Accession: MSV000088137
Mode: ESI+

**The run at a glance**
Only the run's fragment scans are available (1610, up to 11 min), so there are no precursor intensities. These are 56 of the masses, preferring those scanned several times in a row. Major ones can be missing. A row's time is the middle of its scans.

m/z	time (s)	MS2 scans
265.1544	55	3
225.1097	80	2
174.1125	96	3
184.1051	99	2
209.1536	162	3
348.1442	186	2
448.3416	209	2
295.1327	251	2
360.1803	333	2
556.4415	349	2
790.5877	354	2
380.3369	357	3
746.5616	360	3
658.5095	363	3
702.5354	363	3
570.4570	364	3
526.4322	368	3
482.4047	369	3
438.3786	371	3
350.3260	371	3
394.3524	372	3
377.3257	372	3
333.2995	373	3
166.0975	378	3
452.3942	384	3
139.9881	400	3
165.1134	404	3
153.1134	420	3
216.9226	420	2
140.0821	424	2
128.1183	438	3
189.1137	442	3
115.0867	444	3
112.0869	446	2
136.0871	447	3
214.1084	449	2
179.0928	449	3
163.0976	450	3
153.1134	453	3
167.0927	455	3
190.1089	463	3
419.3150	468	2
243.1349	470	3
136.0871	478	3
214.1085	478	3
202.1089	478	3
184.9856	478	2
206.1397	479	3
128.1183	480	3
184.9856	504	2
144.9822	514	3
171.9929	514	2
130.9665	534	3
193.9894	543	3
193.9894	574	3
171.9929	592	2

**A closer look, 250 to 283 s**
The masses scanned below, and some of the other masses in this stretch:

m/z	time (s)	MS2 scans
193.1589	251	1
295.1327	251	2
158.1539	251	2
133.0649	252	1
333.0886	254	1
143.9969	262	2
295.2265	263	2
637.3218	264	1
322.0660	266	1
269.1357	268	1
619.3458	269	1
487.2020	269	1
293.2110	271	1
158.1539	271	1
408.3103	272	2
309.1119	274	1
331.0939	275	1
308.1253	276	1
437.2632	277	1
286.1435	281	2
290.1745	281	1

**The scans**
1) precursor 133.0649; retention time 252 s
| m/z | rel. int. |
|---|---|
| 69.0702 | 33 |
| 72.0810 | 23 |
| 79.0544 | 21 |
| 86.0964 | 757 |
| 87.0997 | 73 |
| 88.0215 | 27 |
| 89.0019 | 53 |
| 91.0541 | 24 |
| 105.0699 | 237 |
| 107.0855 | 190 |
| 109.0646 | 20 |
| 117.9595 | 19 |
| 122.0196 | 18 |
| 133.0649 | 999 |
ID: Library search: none. No confident formula. Mass differences fit CO to 105.0699. By mass alone: 105.0699 C8H9+, 86.0964 C5H12N+.

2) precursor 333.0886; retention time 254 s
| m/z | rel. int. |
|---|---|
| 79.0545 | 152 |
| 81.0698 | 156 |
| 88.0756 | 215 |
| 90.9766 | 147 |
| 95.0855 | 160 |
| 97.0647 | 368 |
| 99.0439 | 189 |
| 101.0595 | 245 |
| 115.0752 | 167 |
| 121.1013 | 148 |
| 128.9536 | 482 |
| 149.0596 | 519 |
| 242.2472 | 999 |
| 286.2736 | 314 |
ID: Ion formula probably C19H18KO3+. This ion alone may not settle the call.

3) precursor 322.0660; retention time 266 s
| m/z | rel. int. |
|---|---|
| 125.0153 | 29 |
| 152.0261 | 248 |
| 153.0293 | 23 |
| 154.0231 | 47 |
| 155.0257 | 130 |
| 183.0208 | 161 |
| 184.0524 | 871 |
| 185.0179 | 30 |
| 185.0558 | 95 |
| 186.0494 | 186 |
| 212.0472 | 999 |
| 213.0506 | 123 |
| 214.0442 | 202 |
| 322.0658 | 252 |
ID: [M+H]+, C16H16ClNO2S, c1cccc(C(C(=O)OC)N2CCc3sccc3C2)c1Cl, Clopidogrel [level 2]. Belongs to Organic acids and derivatives > Carboxylic acids and derivatives.

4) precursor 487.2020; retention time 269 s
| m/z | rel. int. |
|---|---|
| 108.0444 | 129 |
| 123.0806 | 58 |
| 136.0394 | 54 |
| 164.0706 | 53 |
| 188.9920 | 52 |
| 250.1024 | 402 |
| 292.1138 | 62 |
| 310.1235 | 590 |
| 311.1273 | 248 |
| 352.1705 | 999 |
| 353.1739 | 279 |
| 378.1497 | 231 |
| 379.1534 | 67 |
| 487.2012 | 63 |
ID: Ion C29H28FN2O4+, likely [M+H]+ of C29H27FN2O4; structure open.
Candidates for C29H27FN2O4 [M+H]+, with the chance of each: CC(C)c1c(C(=O)Nc2ccc(O)cc2)c(-c2ccccc2)c(-c2ccc(F)cc2)n1CCC(=O)O (in silico): 0.22; none of these: 0.78

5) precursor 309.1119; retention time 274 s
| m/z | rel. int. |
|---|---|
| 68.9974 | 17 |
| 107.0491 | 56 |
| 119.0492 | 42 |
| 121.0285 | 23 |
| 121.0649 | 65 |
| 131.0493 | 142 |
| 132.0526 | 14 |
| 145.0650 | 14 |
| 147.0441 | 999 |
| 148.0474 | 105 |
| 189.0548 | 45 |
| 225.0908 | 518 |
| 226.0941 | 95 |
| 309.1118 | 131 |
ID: Diagnostic: 147.0441 coumaroyl acylium. Putatively Bisdemethoxycurcumin (C19H16O4, [M+H]+): O=C(C=Cc1ccc(O)cc1)CC(=O)C=Cc1ccc(O)cc1 Could also be 5-hydroxy-1,7-bis(4-hydroxyphenyl)hepta-1,4,6-trien-3-one (O=C(C=Cc1ccc(O)cc1)C=C(O)C=Cc1ccc(O)cc1).

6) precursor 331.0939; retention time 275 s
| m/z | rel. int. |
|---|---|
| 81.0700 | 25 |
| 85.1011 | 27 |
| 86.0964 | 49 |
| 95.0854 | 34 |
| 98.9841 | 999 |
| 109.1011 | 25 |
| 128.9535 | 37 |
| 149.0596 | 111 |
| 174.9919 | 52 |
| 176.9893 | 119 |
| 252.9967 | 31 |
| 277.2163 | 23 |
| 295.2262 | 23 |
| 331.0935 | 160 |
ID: Appears at about the same time as scan 5, and the two masses fit one molecule, C19H16O4, as [M+H]+ there and [M+Na]+ here. That would make the ion C19H16NaO4+.

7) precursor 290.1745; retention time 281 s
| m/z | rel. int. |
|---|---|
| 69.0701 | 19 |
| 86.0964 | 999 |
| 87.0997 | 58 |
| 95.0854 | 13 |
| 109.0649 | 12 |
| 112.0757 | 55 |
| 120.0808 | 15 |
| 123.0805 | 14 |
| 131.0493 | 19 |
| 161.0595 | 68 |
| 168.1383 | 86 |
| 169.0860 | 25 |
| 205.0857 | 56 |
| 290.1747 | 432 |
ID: Neutral formula C17H23NO3 ([M+H]+); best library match Tetrahydropiperine, SMILES O=C(CCCCc1ccc2c(c1)OCO2)N1CCCCC1.

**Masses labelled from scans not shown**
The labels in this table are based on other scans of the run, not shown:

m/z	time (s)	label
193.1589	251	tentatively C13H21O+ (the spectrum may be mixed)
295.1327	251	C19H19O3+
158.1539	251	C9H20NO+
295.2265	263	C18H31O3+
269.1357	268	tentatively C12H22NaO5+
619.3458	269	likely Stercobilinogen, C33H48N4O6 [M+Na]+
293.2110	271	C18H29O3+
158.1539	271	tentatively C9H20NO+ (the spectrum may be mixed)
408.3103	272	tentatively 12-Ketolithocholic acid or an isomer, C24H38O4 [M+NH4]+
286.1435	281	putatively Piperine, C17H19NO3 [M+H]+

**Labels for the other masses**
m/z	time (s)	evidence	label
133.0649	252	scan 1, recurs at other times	unassigned (perhaps background, or a peak's tail)
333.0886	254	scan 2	tentatively C19H18KO3+
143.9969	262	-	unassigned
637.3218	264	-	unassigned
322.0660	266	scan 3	putatively Clopidogrel, C16H16ClNO2S [M+H]+
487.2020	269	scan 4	probably C29H27FN2O4 [M+H]+
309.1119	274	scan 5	putatively Bisdemethoxycurcumin or an isomer, C19H16O4 [M+H]+
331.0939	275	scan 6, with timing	probably [M+Na]+ of the molecule that gives 309.1119 (putatively Bisdemethoxycurcumin or an isomer)
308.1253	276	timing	probably [M+Na]+ of the molecule that gives 286.1435 (putatively Piperine)
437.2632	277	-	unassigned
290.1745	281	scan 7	putatively Tetrahydropiperine, C17H23NO3 [M+H]+

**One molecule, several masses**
- At 274 s, 2 masses probably come from one molecule, putatively Bisdemethoxycurcumin or an isomer (C19H16O4): 309.1119 [M+H]+ and 331.0939 [M+Na]+.
- At 281 s, 2 masses probably come from one molecule, putatively Piperine (C17H19NO3): 286.1435 [M+H]+ and 308.1253 [M+Na]+.